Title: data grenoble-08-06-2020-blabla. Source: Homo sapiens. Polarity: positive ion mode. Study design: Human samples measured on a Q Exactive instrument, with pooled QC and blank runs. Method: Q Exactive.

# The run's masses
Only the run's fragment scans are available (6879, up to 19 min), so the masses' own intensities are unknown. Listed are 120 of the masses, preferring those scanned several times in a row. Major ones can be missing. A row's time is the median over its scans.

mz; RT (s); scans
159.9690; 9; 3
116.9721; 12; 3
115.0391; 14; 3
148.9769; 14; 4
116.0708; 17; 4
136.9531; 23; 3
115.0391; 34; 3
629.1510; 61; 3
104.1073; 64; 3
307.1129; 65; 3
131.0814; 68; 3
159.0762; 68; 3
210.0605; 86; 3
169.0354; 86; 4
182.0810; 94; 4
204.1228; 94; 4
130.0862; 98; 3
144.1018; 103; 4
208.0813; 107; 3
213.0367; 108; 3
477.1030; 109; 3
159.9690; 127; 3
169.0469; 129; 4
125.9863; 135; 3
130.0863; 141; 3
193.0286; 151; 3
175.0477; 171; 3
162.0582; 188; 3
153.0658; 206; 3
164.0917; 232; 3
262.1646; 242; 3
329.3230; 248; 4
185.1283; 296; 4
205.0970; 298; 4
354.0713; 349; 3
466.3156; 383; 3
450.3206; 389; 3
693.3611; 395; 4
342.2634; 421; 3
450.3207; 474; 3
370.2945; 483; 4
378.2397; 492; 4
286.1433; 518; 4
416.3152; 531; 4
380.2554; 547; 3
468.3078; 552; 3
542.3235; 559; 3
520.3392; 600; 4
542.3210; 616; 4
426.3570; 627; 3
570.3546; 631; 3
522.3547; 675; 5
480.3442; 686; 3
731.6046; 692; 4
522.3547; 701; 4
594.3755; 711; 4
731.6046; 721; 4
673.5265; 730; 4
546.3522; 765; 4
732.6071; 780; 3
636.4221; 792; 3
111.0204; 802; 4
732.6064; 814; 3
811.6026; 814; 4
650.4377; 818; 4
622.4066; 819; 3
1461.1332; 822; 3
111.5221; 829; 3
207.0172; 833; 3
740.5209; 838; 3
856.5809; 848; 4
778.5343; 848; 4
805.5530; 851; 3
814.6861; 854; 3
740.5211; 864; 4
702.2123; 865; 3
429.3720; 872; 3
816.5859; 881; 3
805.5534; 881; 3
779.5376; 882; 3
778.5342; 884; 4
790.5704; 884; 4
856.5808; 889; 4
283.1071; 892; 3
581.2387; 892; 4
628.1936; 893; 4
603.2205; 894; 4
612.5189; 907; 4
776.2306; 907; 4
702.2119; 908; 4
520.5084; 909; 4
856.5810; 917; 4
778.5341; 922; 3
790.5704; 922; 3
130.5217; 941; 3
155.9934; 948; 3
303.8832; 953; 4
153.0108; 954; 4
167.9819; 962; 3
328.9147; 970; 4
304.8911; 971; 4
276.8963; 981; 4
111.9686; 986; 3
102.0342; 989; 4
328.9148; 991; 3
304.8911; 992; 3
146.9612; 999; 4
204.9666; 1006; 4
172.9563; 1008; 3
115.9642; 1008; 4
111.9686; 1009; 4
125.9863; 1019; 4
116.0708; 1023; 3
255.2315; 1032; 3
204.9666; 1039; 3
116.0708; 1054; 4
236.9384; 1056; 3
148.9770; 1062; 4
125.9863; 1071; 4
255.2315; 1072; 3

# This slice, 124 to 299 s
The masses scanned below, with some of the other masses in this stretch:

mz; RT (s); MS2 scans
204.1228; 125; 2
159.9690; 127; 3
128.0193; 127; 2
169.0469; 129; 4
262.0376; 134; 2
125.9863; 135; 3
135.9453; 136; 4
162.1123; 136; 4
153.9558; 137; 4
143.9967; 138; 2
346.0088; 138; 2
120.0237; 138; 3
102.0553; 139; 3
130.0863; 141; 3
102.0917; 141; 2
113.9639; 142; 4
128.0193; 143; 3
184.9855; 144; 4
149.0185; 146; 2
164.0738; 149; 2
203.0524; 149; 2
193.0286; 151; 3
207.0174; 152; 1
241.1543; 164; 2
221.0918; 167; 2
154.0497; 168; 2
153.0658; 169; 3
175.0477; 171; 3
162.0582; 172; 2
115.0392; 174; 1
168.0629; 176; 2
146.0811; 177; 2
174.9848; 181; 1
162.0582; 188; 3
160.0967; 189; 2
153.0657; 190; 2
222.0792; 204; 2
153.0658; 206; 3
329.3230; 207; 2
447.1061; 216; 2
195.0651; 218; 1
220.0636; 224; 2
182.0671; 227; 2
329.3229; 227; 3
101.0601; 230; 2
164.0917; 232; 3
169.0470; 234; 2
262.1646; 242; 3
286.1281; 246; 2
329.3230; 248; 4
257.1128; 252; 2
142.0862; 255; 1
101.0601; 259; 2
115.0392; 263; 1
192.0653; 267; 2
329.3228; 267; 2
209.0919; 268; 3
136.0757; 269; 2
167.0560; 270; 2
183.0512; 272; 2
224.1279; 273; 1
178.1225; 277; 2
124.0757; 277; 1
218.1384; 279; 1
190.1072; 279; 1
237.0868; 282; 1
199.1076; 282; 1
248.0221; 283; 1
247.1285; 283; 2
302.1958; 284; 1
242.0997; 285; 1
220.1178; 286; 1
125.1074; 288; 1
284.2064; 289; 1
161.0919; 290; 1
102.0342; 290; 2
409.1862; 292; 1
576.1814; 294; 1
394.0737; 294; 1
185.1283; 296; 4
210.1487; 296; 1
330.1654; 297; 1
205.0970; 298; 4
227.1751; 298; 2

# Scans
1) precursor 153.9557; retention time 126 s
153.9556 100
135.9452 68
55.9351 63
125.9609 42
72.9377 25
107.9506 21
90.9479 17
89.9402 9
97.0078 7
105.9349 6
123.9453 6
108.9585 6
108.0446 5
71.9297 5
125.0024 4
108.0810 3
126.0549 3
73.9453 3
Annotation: Probably not a sample metabolite as such: iron adduct ion, FeC2H5NO2Na+. (p = 0.97)

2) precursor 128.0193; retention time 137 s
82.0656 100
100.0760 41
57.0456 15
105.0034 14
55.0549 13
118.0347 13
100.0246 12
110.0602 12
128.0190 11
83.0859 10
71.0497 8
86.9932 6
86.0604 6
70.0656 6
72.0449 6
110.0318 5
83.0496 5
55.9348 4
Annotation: Mass differences fit CO to 100.0246.

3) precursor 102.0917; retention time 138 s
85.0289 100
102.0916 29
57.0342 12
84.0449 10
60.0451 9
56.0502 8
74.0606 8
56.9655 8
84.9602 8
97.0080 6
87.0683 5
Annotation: Mass differences fit C2H7N to 57.0342. Peaks explained: 74.0606 C3H8NO+, 60.0451 C2H6NO+, 57.0342 C3H5O+, 56.0502 C3H6N+. Ion formula probably C5H12NO+. Much of the strong signal is not assigned to this ion.

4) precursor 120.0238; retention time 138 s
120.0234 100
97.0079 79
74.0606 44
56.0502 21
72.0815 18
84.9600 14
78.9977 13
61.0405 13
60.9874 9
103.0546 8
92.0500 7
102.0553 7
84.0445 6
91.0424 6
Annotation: Not annotated.

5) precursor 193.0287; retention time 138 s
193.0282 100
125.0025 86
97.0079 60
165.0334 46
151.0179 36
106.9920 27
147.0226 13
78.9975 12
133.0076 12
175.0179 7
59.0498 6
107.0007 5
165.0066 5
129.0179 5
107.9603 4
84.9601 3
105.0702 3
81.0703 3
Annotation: Mass differences fit CO to 165.0334, C2H2O to 151.0179, CH2O2 to 147.0226, C2H4O2 to 133.0076.

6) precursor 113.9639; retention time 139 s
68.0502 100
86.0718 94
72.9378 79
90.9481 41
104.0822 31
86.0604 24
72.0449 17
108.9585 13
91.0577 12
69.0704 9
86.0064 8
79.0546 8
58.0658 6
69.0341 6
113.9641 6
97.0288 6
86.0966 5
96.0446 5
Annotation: Probably not a sample metabolite as such: iron adduct ion, FeC2H4NO+. (p = 0.97)

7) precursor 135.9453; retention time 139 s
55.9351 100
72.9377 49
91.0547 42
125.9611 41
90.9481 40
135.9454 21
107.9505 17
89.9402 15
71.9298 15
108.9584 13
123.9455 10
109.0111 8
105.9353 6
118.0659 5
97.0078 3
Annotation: Likely inorganic or metal-containing ion. (p = 0.80)

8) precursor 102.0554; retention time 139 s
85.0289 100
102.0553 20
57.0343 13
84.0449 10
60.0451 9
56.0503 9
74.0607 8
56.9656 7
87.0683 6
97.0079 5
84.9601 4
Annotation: Mass differences fit NH3 to 85.0289, H2O to 84.0449, CH3NO to 57.0343. Assigned ions: 85.0289 C4H5O2+, 84.0449 C4H6NO+, 57.0343 C3H5O+. C4H8NO2+; most likely C4H7NO2 as [M+H]+. No structure assigned. (p = 0.75).
Ranked candidates for C4H7NO2 [M+H]+: Acetoacetamide, CC(=O)CC(N)=O: 0.27 | not listed: 0.73

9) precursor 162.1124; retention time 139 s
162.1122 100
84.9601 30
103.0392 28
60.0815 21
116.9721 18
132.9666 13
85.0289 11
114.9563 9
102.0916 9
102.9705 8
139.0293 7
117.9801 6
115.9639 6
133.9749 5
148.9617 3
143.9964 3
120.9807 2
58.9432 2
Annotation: Mass differences fit C3H9N to 103.0392, C2H4O2 to 102.0916. Ion formula probably C7H16NO3+. This scan alone may not settle the call.

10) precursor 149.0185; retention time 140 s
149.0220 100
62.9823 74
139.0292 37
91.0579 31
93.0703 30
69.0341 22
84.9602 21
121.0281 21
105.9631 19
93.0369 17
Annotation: Unknown.

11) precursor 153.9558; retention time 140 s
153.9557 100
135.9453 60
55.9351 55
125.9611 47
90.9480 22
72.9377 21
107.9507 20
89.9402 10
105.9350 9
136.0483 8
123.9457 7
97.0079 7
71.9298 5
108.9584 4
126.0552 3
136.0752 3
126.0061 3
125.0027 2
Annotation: Probably not a sample metabolite as such: iron adduct ion, FeC2H5NO2Na+. (p = 0.97)

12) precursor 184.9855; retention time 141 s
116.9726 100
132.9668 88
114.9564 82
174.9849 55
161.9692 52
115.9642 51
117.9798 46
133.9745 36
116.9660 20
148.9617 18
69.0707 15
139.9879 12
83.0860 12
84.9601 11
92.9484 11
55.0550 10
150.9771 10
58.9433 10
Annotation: Likely inorganic or metal-containing ion. (p = 0.80)

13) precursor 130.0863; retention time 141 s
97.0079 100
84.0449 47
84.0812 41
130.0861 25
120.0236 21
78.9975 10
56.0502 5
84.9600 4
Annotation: Mass differences fit CH2O2 to 84.0812, C2H6O to 84.0449. Assigned ions: 84.0812 C5H10N+, 84.0449 C4H6NO+, 56.0502 C3H6N+. The ion is C6H12NO2+.

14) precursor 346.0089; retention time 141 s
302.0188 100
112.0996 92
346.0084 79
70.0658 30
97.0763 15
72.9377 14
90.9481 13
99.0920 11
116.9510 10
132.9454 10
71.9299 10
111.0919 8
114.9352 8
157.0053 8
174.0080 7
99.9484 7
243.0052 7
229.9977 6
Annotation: Probably not a sample metabolite as such: iron adduct ion, FeC10H14N2O8+. (p = 0.67)

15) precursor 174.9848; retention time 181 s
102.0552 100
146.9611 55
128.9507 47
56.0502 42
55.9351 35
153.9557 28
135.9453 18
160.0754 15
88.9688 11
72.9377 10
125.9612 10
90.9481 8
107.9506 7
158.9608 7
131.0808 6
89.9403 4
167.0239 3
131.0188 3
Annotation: Likely inorganic or metal-containing ion. (p = 0.80)

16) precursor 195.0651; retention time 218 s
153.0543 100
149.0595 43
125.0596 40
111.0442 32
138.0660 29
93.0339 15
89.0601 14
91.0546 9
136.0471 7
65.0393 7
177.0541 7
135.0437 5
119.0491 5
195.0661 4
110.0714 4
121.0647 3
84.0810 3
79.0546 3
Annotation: Mass differences fit C2H2O to 153.0543, CH2O2 to 149.0595. [M+H]+ of C10H10O4; a weak lead is Vanillin acetate, COc1cc(C=O)ccc1OC(C)=O or something close to it. (p = 0.53).
Ranked candidates for C10H10O4 [M+H]+: Vanillin acetate, COc1cc(C=O)ccc1OC(C)=O: 0.37 | (5-formyl-2-methoxyphenyl) acetate, COc1ccc(C=O)cc1OC(C)=O: 0.07 | not listed: 0.56

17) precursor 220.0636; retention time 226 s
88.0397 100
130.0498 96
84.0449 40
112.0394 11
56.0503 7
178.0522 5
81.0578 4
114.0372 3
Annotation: Assigned product ions: 130.0498 C5H8NO3+, 112.0394 C5H6NO2+, 88.0397 C3H6NO2+, 84.0449 C4H6NO+. C8H14NO4S+; most likely C8H13NO4S as [M+H]+. No structure assigned. (p = 0.98). Likely class: Carboxylic acids and derivatives.
Ranked candidates for C8H13NO4S [M+H]+: N-acetylalliin, C=CCS(=O)CC(NC(C)=O)C(=O)O: 0.13 | not listed: 0.87

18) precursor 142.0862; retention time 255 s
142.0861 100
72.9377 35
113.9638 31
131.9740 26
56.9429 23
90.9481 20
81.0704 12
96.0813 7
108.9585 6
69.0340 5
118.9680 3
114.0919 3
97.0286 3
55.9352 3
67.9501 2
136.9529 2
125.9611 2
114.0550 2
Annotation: Mass differences fit CH2O2 to 96.0813. Fragment formulas: 114.0919 C6H12NO+, 96.0813 C6H10N+, 81.0704 C6H9+, 69.0340 C4H5O+. Ion formula probably C7H12NO2+. Much of the strong signal is not assigned to this ion.

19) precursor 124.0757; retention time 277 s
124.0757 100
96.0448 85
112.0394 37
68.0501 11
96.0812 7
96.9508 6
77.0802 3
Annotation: Fragments: 96.0812 C6H10N+, 96.0448 C5H6NO+, 68.0501 C4H6N+. The ion is C7H10NO+. Possibly formed in the source. (p = 0.96)

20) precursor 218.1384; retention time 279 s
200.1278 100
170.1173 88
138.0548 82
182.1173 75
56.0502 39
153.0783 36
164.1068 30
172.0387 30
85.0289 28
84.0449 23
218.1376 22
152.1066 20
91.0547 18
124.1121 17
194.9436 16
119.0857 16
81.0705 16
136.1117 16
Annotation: Fragment formulas: 200.1278 C10H18NO3+, 170.1173 C9H16NO2+, 138.0548 C7H8NO2+. The ion is C10H20NO4+. (p = 1.00)

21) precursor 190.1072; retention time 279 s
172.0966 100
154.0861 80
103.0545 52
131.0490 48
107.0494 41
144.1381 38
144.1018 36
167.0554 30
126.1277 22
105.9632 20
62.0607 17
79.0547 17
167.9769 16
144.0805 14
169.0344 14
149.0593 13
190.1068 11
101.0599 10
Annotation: Mass differences fit H2O to 172.0966, 2 H2O to 154.0861, CH2O2 to 144.1018. Ion formula probably C8H16NO4+. The call may need more than this one scan. (p = 0.75)

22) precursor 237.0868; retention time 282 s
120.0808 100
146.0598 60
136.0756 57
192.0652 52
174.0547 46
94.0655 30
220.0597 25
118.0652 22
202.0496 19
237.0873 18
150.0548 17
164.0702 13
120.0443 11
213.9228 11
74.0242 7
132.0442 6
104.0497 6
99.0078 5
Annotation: Mass differences fit H2O + NH3 to 202.0496, CH3NO to 192.0652. Assigned ions: 192.0652 C10H10NO3+, 174.0547 C10H8NO2+, 146.0598 C9H8NO+, 136.0756 C8H10NO+, 120.0808 C8H10N+, 94.0655 C6H8N+. Likely Formylkynurenine, NC(CC(=O)c1ccccc1NC=O)C(=O)O (C11H12N2O4, [M+H]+). (p = 0.78).
Ranked candidates for C11H12N2O4 [M+H]+: Formylkynurenine, NC(CC(=O)c1ccccc1NC=O)C(=O)O: 0.78 | 4-(2-aminophenyl)-2-formamido-4-oxobutanoic acid, Nc1ccccc1C(=O)CC(NC=O)C(=O)O: 0.05 | not listed: 0.17

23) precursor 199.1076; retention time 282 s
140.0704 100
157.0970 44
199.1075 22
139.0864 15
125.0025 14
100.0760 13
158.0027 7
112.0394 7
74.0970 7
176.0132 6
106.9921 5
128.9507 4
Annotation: Peaks explained: 157.0970 C7H13N2O2+, 140.0704 C7H10NO2+, 139.0864 C7H11N2O+, 100.0760 C5H10NO+. The ion is C9H15N2O3+. (p = 0.99)

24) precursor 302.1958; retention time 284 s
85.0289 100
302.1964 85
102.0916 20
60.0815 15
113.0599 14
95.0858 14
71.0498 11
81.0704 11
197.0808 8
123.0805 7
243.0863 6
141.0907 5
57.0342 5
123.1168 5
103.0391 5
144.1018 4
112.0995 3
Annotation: Peaks explained: 102.0916 C5H12NO+, 85.0289 C4H5O2+, 60.0815 C3H10N+. Fragments are those of a acylcarnitine. Mass fits CAR 8:1;O, C15H27NO5, as [M+H]+.

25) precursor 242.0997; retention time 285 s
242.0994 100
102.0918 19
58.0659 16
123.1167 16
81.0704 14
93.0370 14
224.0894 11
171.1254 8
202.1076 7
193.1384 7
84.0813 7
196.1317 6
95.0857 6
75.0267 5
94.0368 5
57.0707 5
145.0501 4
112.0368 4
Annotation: Assigned ions: 102.0918 C5H12NO+, 58.0659 C3H8N+. C9H17NNaO5+; most likely C9H17NO5 as [M+Na]+. No structure assigned. (p = 0.99).
Ranked candidates for C9H17NO5 [M+Na]+: pantothenic acid, CC(C)(CO)C(O)C(=O)NCCC(=O)O: 0.27 | CC(C=O)(CO)C(O)C(=O)NCCCO: 0.04 | [(3S)-3,4-dihydroxyoxan-2-yl]methyl N,N-dimethylcarbamate, CN(C)C(=O)OCC1OCCC(O)C1O: 0.03 | not listed: 0.66

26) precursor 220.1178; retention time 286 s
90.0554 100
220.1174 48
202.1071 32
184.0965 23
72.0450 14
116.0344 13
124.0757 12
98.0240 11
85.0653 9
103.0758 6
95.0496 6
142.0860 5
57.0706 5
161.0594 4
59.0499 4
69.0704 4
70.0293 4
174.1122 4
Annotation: Appears at about the same time as scan 25, and together they fit one molecule, C9H17NO5, as [M+Na]+ there and [M+H]+ here. The precursor loses H2O (water) to 202.1071, H4O2 (two waters) to 184.0965. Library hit: pantothenic acid; C9H17NO5; [M+H]+; CC(C)(CO)C(O)C(=O)NCCC(=O)O. Compound class: Organic oxygen compounds > Organooxygen compounds.

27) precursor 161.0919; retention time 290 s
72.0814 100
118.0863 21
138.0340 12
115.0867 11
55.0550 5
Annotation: Mass differences fit HNCO to 118.0863, CH2O2 to 115.0867. Fragment formulas: 118.0863 C5H12NO2+, 115.0867 C5H11N2O+, 72.0814 C4H10N+. Likely N-carbamoyl-valine, CC(C)C(NC(N)=O)C(=O)O (C6H12N2O3, [M+H]+). (p = 0.79). Likely class: Carboxylic acids and derivatives.
Ranked candidates for C6H12N2O3 [M+H]+: N-carbamoyl-valine, CC(C)C(NC(N)=O)C(=O)O: 0.79 | not listed: 0.21

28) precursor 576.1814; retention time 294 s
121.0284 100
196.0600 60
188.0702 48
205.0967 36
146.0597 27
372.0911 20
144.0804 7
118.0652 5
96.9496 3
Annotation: Assigned ions: 205.0967 C11H13N2O2+, 144.0804 C10H10N+, 121.0284 C7H5O2+. Formula only (level 4): C25H24F3N7O6, [M+H]+.

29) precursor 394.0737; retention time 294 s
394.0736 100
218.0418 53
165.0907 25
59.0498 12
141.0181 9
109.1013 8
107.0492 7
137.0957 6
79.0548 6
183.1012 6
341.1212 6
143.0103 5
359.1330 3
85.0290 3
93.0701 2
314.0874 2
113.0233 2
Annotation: Mass differences fit C6H8O6 to 218.0418. Low-mass fragments fit 109.1013 C8H13+, 107.0492 C7H7O+, 85.0290 C4H5O2+, 79.0548 C6H7+.

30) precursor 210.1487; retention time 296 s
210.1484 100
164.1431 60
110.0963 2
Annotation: The ion is C12H20NO2+. (p = 0.99)

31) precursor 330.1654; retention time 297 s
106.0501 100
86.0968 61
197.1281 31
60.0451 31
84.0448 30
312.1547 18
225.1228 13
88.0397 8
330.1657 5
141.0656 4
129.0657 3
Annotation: Peaks explained: 106.0501 C3H8NO3+, 86.0968 C5H12N+. The ion is C14H24N3O6+. (p = 1.00). Likely class: Carboxylic acids and derivatives.
Ranked candidates: Glu-Leu-Ser, CC(C)CC(NC(=O)C(N)CCC(=O)O)C(=O)NC(CO)C(=O)O as [M+H-H2O]+: 0.12 | CC(C)CC(NC(=O)C1CCC(=O)N1)C(=O)NC(CO)C(=O)O as [M+H]+ (in silico): 0.07 | Glu-Ile-Ser, CCC(C)C(NC(=O)C(N)CCC(=O)O)C(=O)NC(CO)C(=O)O as [M+H-H2O]+: 0.04 | not listed: 0.77

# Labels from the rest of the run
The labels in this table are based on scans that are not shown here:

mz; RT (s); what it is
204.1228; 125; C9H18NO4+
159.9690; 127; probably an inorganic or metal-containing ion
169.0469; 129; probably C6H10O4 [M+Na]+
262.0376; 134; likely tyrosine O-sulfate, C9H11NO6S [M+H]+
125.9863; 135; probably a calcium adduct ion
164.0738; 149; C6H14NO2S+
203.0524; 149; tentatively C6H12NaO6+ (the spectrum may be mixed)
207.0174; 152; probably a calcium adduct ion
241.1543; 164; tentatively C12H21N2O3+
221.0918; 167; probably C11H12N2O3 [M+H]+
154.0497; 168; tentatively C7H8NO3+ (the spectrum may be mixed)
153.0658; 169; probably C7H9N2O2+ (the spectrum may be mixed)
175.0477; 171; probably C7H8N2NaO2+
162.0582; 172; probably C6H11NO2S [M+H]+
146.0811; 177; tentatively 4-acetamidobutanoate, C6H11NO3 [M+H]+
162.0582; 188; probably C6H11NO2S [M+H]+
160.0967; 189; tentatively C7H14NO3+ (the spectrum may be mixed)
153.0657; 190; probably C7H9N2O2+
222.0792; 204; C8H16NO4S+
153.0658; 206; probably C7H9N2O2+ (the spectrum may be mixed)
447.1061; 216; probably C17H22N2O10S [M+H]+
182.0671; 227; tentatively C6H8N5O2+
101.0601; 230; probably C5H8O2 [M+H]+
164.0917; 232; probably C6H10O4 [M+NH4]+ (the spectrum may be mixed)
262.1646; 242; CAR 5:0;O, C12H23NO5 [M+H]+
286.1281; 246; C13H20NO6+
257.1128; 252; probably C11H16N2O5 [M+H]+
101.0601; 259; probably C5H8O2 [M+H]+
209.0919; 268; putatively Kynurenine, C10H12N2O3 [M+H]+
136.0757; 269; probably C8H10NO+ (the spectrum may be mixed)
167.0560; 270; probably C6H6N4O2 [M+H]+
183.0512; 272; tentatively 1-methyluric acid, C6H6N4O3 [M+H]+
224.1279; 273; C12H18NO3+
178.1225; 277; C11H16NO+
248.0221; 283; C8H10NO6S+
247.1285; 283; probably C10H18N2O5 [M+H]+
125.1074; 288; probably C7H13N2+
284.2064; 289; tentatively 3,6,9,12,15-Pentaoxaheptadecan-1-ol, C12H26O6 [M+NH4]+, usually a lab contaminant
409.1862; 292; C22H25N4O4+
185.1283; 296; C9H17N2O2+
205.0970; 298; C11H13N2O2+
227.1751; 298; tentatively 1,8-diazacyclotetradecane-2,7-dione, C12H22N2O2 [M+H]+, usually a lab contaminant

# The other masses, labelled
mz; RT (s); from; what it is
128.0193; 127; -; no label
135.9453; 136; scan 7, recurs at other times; probably an inorganic or metal-containing ion (perhaps background, or a peak's tail)
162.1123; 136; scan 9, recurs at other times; tentatively C7H16NO3+ (perhaps background, or a peak's tail)
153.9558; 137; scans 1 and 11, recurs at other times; probably an iron adduct ion (perhaps background, or a peak's tail)
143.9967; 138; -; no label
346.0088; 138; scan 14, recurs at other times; probably an iron adduct ion (perhaps background, or a peak's tail)
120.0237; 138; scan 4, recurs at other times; no label (perhaps background, or a peak's tail)
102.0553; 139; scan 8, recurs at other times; probably C4H7NO2 [M+H]+ (perhaps background, or a peak's tail)
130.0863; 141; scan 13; probably C6H12NO2+
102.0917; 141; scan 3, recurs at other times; tentatively C5H12NO+ (the spectrum may be mixed) (perhaps background, or a peak's tail)
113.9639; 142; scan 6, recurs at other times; probably an iron adduct ion (perhaps background, or a peak's tail)
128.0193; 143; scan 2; no label
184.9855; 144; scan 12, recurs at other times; probably an inorganic or metal-containing ion (perhaps background, or a peak's tail)
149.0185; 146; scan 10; no label
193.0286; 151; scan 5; no label
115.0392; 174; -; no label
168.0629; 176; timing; probably [M+Na]+ of the molecule that gives 146.0811 (tentatively 4-acetamidobutanoate)
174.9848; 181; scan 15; probably an inorganic or metal-containing ion
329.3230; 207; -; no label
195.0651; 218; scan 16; tentatively Vanillin acetate or an isomer, C10H10O4 [M+H]+
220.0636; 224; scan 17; probably C8H13NO4S [M+H]+
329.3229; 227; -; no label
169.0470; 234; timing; probably [M+Na]+ of the molecule that gives 164.0917 (C6H10O4)
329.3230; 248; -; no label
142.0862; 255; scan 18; tentatively C7H12NO2+ (the spectrum may be mixed)
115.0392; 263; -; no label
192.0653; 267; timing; probably [M+H-NH3]+ of the molecule that gives 209.0919 (putatively Kynurenine)
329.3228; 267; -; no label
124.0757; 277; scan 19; C7H10NO+
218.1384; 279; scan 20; C10H20NO4+
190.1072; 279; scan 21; tentatively C8H16NO4+
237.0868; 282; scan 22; likely Formylkynurenine, C11H12N2O4 [M+H]+
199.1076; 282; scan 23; C9H15N2O3+
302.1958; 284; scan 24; CAR 8:1;O, C15H27NO5 [M+H]+
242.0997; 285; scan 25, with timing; probably [M+Na]+ of the molecule that gives 220.1178 (putatively pantothenic acid)
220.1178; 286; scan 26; putatively pantothenic acid, C9H17NO5 [M+H]+
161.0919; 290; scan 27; likely N-carbamoyl-valine, C6H12N2O3 [M+H]+
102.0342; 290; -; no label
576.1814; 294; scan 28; probably C25H24F3N7O6 [M+H]+
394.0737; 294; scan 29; no label
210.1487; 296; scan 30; C12H20NO2+
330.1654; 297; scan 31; C14H24N3O6+

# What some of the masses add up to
- At 177 s, 2 masses probably come from one molecule, tentatively 4-acetamidobutanoate (C6H11NO3): 146.0811 [M+H]+ and 168.0629 [M+Na]+.
- At 232 s, 2 masses probably come from one molecule, C6H10O4: 164.0917 [M+NH4]+ and 169.0470 [M+Na]+.
- At 268 s, 2 masses probably come from one molecule, putatively Kynurenine (C10H12N2O3): 209.0919 [M+H]+ and 192.0653 [M+H-NH3]+.
- At 286 s, 2 masses probably come from one molecule, putatively pantothenic acid (C9H17NO5): 220.1178 [M+H]+ and 242.0997 [M+Na]+.